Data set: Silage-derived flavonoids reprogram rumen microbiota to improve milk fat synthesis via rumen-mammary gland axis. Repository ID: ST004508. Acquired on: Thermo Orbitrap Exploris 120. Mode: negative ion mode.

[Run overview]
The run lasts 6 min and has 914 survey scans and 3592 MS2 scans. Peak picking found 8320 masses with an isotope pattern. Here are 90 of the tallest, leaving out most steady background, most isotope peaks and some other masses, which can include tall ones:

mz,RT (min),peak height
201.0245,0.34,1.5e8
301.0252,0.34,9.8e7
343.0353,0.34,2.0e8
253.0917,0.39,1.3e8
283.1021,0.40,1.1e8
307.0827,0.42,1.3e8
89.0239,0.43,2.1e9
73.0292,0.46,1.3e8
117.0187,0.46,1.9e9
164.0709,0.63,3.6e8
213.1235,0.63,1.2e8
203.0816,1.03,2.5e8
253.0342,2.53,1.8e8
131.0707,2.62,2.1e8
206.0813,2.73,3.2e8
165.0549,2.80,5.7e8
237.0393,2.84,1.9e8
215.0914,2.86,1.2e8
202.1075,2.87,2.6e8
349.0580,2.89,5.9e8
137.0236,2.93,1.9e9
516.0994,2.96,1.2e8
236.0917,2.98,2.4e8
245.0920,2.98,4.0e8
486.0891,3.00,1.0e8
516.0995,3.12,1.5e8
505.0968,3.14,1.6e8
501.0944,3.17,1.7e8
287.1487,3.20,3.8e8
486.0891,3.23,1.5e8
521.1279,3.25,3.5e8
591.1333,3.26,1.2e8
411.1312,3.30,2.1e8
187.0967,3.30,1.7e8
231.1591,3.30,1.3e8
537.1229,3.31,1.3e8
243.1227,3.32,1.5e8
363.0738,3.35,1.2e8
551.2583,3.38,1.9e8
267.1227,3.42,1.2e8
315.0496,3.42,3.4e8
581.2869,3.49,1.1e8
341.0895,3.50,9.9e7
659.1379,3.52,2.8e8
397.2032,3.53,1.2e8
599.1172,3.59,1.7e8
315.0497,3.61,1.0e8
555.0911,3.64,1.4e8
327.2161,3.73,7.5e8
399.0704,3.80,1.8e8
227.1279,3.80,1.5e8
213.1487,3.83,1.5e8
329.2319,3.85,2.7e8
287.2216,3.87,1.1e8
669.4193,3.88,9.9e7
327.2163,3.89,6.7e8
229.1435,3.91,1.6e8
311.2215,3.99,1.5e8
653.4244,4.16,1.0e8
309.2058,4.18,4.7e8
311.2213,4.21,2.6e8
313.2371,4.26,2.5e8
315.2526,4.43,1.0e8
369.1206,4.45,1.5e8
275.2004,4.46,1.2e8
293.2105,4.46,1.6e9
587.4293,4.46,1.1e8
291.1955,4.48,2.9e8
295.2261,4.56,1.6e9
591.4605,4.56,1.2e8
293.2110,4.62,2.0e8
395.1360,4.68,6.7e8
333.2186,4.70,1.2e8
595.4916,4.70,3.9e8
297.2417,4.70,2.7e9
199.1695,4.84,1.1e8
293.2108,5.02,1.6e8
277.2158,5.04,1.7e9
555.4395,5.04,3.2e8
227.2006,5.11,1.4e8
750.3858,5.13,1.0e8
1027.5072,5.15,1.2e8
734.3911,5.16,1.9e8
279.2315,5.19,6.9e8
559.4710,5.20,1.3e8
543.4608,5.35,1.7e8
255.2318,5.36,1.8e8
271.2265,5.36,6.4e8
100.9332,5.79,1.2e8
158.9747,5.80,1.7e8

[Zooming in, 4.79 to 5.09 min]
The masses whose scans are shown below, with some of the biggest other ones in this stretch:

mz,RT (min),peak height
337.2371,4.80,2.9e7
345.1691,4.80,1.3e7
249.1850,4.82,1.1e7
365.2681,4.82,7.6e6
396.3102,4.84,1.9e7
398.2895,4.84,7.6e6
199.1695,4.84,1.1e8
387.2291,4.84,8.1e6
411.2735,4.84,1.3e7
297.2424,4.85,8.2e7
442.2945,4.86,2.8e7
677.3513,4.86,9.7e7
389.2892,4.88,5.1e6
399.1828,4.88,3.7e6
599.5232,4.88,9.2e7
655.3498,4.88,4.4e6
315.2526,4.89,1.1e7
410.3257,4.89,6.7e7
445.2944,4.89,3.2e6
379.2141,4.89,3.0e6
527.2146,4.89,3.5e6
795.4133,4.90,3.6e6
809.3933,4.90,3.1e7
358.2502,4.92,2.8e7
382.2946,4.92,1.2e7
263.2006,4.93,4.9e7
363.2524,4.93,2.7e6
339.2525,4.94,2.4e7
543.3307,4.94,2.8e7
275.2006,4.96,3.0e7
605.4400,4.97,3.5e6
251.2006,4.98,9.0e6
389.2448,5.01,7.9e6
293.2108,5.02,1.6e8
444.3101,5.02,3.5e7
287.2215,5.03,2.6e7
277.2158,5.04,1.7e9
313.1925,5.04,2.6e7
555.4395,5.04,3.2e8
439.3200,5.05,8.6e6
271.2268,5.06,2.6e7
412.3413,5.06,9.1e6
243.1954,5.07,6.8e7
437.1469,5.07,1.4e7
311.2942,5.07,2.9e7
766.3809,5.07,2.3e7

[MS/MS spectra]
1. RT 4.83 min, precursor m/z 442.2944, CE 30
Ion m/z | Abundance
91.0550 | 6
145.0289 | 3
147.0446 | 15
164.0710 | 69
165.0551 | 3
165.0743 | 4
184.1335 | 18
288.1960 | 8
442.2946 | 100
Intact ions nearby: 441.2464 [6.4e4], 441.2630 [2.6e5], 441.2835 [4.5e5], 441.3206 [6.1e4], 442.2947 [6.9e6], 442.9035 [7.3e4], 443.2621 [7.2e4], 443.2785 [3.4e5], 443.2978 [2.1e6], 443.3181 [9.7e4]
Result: Ion C27H40NO4-, likely [M-H]- of C27H41NO4; structure open. (p = 0.96). Class: Carboxylic acids and derivatives.
Peak assignments: 91.0550 C7H7-; 147.0446 C9H7O2-; 164.0710 C9H10NO2-; 165.0551 C9H9O3-; 184.1335 C10H18NO2-; 288.1960 C18H26NO2-; 442.2946 precursor

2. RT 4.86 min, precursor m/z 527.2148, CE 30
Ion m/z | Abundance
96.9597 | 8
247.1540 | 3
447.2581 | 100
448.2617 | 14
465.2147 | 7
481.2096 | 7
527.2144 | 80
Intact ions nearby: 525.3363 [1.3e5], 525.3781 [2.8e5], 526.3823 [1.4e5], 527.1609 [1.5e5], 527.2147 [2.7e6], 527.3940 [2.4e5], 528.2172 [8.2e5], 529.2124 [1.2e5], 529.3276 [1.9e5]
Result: The ion is C22H39O12S-. (p = 0.96). Class: Fatty Acyls.
Peak assignments: 96.9597 HO4S-; 447.2581 C22H39O9- (SO3 lost); 465.2147 C21H37O9S- (CH2O3 lost); 481.2096 C21H37O10S- (CH2O2 lost); 527.2144 precursor

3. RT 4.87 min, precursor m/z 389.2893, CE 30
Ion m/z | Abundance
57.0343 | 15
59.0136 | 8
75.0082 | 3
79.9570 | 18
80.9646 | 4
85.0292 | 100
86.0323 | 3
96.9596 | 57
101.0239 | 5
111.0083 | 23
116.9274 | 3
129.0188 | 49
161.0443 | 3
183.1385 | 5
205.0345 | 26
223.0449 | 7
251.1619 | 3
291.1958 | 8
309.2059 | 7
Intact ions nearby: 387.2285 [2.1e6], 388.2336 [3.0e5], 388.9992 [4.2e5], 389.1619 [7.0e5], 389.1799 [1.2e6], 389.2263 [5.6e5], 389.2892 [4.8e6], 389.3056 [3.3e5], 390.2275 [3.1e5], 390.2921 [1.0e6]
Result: Low-mass fragments fit 129.0188 C5H5O4-, 111.0083 C5H3O3-, 101.0239 C4H5O3-, 85.0292 C4H5O2-, 59.0136 C2H3O2-, 57.0343 C3H5O-. No formula scored well. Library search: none.

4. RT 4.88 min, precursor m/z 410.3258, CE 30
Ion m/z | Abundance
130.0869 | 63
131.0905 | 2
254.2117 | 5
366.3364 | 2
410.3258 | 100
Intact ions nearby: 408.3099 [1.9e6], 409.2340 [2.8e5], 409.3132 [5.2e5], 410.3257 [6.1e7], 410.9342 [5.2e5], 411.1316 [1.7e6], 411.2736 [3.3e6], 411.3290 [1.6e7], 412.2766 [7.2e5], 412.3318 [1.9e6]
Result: The ion is C24H44NO4-. (p = 1.00). Class: Carboxylic acids and derivatives.
Peak assignments: 130.0869 C6H12NO2-; 254.2117 C15H28NO2-; 410.3258 precursor

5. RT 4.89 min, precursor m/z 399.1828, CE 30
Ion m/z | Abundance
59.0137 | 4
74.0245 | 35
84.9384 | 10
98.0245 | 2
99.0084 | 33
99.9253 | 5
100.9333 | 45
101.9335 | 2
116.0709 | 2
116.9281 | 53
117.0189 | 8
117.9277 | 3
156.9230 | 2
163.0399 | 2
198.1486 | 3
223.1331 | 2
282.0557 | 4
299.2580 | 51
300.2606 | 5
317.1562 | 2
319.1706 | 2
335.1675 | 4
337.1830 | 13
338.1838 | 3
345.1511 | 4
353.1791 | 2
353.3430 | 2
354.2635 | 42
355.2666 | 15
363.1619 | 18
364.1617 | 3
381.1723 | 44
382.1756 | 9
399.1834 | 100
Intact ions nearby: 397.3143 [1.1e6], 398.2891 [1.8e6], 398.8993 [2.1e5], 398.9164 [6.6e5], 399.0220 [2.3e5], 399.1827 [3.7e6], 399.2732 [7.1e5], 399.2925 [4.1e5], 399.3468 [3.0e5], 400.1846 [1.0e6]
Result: Precursor loses H2O to 381.1723, 2 H2O to 363.1619. Low-mass fragments fit 117.0189 C4H5O4-, 99.0084 C4H3O3-, 74.0245 C2H4NO2-, 59.0137 C2H3O2-. No formula scored well. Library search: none.

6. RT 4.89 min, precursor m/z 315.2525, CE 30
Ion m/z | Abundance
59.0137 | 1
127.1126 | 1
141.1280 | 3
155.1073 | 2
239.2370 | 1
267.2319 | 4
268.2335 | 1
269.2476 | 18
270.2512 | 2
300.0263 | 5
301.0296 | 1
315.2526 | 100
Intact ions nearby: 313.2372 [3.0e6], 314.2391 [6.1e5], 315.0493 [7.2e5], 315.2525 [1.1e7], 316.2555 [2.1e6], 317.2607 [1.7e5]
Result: The ion is C18H35O4-. (p = 1.00). Class: Fatty Acyls.
Peak assignments: 127.1126 C8H15O-; 141.1280 C9H17O-; 155.1073 C9H15O2-; 239.2370 C16H31O- (C2H4O3 lost); 267.2319 C17H31O2- (CH4O2 lost); 269.2476 C17H33O2- (CH2O2 lost); 315.2526 precursor

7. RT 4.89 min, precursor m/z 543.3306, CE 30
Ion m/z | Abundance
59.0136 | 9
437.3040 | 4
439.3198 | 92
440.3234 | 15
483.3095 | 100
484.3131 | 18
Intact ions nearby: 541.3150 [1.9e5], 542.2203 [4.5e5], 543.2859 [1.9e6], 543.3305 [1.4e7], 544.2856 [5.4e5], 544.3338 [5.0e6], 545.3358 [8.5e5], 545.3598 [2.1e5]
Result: Precursor loses C2H4O2 to 483.3095. Low-mass fragments fit 59.0136 C2H3O2-. No formula scored well. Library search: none.

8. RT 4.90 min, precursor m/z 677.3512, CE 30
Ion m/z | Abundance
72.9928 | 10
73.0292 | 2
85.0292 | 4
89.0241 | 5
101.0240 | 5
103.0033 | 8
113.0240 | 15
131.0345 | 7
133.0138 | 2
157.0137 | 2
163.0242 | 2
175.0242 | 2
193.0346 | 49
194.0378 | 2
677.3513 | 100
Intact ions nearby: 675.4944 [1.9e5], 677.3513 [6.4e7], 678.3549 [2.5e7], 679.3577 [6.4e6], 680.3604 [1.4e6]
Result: Tentative: Medicagenic acid 3-O-b-D-glucuronide (C36H54O12, [M-H]-), C1(OC2OC(C(=O)O)C(O)C(O)C2O)C(O)CC2(C)C(CCC3(C)C2CC=C2C4CC(C)(C)CCC4(C(=O)O)CCC23C)C1(C)C(=O)O, or a close isomer. Belongs to Steroids and steroid derivatives.
Peak assignments: 72.9928 C2HO3-; 89.0241 C3H5O3-; 101.0240 C4H5O3-; 113.0240 C5H5O3-; 131.0345 C5H7O4-; 133.0138 C4H5O5-; 157.0137 C6H5O5-; 175.0242 C6H7O6-; 193.0346 C6H9O7-; 677.3513 precursor

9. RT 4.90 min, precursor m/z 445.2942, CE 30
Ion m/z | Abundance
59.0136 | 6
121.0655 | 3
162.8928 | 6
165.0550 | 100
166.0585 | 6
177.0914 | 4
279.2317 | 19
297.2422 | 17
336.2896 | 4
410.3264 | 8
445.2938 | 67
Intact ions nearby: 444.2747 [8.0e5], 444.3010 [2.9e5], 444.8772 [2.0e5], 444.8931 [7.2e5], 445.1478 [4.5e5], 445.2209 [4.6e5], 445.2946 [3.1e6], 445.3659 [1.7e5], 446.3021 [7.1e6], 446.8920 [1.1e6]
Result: Ion C27H41O5-, likely [M-H]- of C27H42O5; structure open. (p = 1.00). Class: Fatty Acyls.
Peak assignments: 59.0136 C2H3O2-; 165.0550 C9H9O3-; 177.0914 C11H13O2-; 279.2317 C18H31O2-; 297.2422 C18H33O3-; 445.2938 precursor
Chance of each structure for C27H42O5 [M-H]-: CCCCCCC(CC=CCCCCCCCC(=O)O)OC(=O)CCc1ccc(O)cc1 (in silico) (0.09); CCCCCCC(O)CC=CCCCCCCCC(=O)Oc1ccc(CCC(=O)O)cc1 (in silico) (0.03); other (0.88)

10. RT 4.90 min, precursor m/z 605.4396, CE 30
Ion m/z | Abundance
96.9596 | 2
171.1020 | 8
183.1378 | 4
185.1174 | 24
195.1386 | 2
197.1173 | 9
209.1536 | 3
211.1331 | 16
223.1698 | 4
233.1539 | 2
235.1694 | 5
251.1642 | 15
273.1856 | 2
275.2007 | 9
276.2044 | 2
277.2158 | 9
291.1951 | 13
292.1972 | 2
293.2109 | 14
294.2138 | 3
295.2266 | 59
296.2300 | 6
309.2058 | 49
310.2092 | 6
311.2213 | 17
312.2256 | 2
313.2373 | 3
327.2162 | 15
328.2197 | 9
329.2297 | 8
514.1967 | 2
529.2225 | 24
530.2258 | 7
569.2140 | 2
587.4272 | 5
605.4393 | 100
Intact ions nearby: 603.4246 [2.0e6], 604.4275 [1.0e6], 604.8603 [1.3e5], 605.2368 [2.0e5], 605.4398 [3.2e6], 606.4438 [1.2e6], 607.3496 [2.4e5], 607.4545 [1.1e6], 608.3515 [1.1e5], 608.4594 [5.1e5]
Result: Tentative composition C36H61O7-. (p = 0.56).
Peak assignments: 171.1020 C9H15O3-; 183.1378 C11H19O2-; 185.1174 C10H17O3-; 197.1173 C11H17O3-; 209.1536 C13H21O2-; 211.1331 C12H19O3-; 223.1698 C14H23O2-; 233.1539 C15H21O2-; 235.1694 C15H23O2-; 251.1642 C15H23O3-; 275.2007 C18H27O2-; 277.2158 C18H29O2-; 291.1951 C18H27O3-; 293.2109 C18H29O3-; 295.2266 C18H31O3-; 309.2058 C18H29O4-; 311.2213 C18H31O4-; 313.2373 C18H33O4-; 327.2162 C18H31O5-; 605.4393 precursor

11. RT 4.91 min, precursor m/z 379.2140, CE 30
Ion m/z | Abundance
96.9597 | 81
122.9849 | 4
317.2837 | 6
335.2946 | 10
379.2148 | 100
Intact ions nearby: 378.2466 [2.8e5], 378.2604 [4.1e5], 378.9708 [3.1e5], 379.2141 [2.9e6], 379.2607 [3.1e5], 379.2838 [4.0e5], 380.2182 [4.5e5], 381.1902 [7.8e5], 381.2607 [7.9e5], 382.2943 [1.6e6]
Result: Ion C18H35O6S-, likely [M-H]- of C18H36O6S; structure open. (p = 0.98).
Peak assignments: 96.9597 HO4S-; 379.2148 precursor
Chance of each structure for C18H36O6S [M-H]-: 10-sulfooxyoctadecanoic acid, CCCCCCCCC(CCCCCCCCC(=O)O)OS(=O)(=O)O (0.12); 9-sulfooxyoctadecanoic acid, CCCCCCCCCC(CCCCCCCC(=O)O)OS(=O)(=O)O (0.09); CCCCCCC(CCCCCCCCCCC(=O)O)OS(=O)(=O)O (in silico) (0.04); other (0.75)

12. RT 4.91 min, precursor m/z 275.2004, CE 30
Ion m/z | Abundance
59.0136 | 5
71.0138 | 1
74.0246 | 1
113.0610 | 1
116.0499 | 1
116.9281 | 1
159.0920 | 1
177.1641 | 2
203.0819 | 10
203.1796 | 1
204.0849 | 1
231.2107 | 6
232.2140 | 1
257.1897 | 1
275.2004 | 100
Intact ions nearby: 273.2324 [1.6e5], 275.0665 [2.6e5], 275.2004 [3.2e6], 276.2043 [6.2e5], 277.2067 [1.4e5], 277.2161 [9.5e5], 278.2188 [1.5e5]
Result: The ion is C18H27O2-.

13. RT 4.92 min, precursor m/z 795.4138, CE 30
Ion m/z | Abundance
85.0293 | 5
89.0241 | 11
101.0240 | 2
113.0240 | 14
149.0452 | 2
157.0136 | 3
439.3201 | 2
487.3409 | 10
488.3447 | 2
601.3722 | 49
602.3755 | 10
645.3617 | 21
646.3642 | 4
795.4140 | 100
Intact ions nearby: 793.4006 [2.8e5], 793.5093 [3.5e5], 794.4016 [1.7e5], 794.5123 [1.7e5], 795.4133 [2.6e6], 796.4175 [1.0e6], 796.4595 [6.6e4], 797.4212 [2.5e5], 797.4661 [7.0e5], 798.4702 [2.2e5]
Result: Ion C41H63O15-, likely [M-H]- of C41H64O15; structure open. (p = 1.00).
Peak assignments: 85.0293 C4H5O2-; 89.0241 C3H5O3-; 113.0240 C5H5O3-; 149.0452 C5H9O5-; 157.0136 C6H5O5-; 439.3201 C29H43O3-; 487.3409 C30H47O5-; 601.3722 C35H53O8-; 645.3617 C36H53O10-; 795.4140 precursor

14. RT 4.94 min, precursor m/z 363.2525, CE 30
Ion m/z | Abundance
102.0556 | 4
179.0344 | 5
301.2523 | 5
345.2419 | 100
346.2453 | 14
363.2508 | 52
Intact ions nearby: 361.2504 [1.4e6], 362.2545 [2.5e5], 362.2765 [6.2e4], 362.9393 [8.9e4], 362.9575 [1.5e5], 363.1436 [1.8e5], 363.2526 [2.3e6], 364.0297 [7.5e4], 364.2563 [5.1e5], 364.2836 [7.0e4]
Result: Ion C22H35O4-, likely [M-H]- of C22H36O4; structure open. (p = 0.97).
Peak assignments: 179.0344 C9H7O4-; 301.2523 C21H33O- (CH2O3 lost); 345.2419 C22H33O3- (H2O lost); 363.2508 precursor
Chance of each structure for C22H36O4 [M-H]-: 16,16-dimethyl Prostaglandin A1, CCCCC(C)(C)C(O)C=CC1C=CC(=O)C1CCCCCCC(=O)O (0.19); other (0.81)

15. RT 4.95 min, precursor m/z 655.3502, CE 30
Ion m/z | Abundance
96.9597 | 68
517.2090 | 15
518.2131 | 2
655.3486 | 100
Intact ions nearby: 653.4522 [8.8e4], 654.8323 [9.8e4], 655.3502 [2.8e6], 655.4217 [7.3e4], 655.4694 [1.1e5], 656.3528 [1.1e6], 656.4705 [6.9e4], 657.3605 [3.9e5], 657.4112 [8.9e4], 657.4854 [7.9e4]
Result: Candidate ion formulas, none certain: C34H55O10S- 0.23. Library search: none.

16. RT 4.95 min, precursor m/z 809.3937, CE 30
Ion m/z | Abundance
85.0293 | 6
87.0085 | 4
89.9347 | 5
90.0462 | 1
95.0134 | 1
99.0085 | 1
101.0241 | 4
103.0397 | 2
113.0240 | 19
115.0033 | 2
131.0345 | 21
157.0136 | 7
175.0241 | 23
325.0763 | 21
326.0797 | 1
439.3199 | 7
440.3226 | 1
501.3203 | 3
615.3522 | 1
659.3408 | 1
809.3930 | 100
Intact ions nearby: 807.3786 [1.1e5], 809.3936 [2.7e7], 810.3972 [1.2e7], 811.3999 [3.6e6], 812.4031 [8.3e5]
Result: Ion C41H61O16-, likely [M-H]- of C41H62O16; structure open. (p = 0.99).
Peak assignments: 85.0293 C4H5O2-; 87.0085 C3H3O3-; 95.0134 C5H3O2-; 99.0085 C4H3O3-; 101.0241 C4H5O3-; 103.0397 C4H7O3-; 113.0240 C5H5O3-; 115.0033 C4H3O4-; 131.0345 C5H7O4-; 157.0136 C6H5O5-; 175.0241 C6H7O6-; 325.0763 C11H17O11-; 439.3199 C29H43O3-; 501.3203 C30H45O6-; 659.3408 C36H51O11-; 809.3930 precursor

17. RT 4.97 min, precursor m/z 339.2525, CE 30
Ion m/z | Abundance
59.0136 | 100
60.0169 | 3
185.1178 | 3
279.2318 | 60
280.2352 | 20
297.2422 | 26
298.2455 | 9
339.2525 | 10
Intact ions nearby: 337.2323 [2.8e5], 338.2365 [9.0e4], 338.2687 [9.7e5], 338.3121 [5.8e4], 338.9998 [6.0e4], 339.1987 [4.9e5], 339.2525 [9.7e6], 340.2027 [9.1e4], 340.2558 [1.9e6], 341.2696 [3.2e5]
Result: The ion is C20H35O4-. (p = 1.00). Class: Fatty Acyls.
Peak assignments: 59.0136 C2H3O2-; 279.2318 C18H31O2- (C2H4O2 lost); 297.2422 C18H33O3- (C2H2O lost); 339.2525 precursor

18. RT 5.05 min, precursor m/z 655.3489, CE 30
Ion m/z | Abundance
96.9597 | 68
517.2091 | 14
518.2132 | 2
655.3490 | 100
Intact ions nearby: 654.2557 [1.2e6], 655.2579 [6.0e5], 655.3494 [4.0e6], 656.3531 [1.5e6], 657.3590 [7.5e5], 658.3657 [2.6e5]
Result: Candidate ion formulas, none certain: C34H55O10S- 0.68. The first would be C34H56O10S as [M-H]-. Assuming C34H55O10S-: fragments: 517.2091 C24H37O10S-, 96.9597 HO4S-. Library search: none.

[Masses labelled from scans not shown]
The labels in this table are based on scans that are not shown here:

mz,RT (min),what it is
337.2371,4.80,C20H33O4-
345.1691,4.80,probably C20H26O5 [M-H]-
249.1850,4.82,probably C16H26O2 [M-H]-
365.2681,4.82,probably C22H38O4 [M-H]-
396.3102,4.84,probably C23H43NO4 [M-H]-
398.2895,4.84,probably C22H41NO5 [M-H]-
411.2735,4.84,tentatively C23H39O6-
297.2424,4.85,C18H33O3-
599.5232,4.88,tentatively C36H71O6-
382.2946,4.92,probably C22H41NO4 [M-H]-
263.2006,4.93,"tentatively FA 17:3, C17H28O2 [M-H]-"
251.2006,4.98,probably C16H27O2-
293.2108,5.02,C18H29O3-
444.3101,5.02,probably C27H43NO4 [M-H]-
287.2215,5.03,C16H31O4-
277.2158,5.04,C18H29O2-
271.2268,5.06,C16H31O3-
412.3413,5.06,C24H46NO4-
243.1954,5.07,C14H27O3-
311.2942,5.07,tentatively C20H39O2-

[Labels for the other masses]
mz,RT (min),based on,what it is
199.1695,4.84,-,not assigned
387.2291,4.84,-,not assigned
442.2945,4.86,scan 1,probably C27H41NO4 [M-H]-
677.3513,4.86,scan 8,"tentatively Medicagenic acid 3-O-b-D-glucuronide or an isomer, C36H54O12 [M-H]-"
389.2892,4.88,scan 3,not assigned
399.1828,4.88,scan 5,not assigned
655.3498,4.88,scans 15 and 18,not assigned
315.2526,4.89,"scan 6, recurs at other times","C18H35O4- (perhaps background, or a peak's tail)"
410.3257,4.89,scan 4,C24H44NO4-
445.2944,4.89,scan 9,probably C27H42O5 [M-H]-
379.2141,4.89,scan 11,probably C18H36O6S [M-H]-
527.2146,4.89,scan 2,C22H39O12S-
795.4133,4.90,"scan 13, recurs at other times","probably C41H64O15 [M-H]- (perhaps background, or a peak's tail)"
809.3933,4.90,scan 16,probably C41H62O16 [M-H]-
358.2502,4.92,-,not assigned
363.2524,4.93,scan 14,probably C22H36O4 [M-H]-
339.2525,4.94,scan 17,C20H35O4-
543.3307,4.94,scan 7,not assigned
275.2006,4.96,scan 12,probably C18H27O2-
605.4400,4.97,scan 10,tentatively C36H61O7-
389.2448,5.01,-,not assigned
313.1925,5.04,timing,probably [M+Cl]- of the molecule that gives 277.2158 (C18H30O2)
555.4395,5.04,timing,probably [2M-H]- of the molecule that gives 277.2158 (C18H30O2)
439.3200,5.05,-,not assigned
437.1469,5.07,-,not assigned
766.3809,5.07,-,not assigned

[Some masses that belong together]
- At 5.04 min, 3 masses probably come from one molecule, C18H30O2: 277.2158 [M-H]-, 313.1925 [M+Cl]- and 555.4395 [2M-H]-.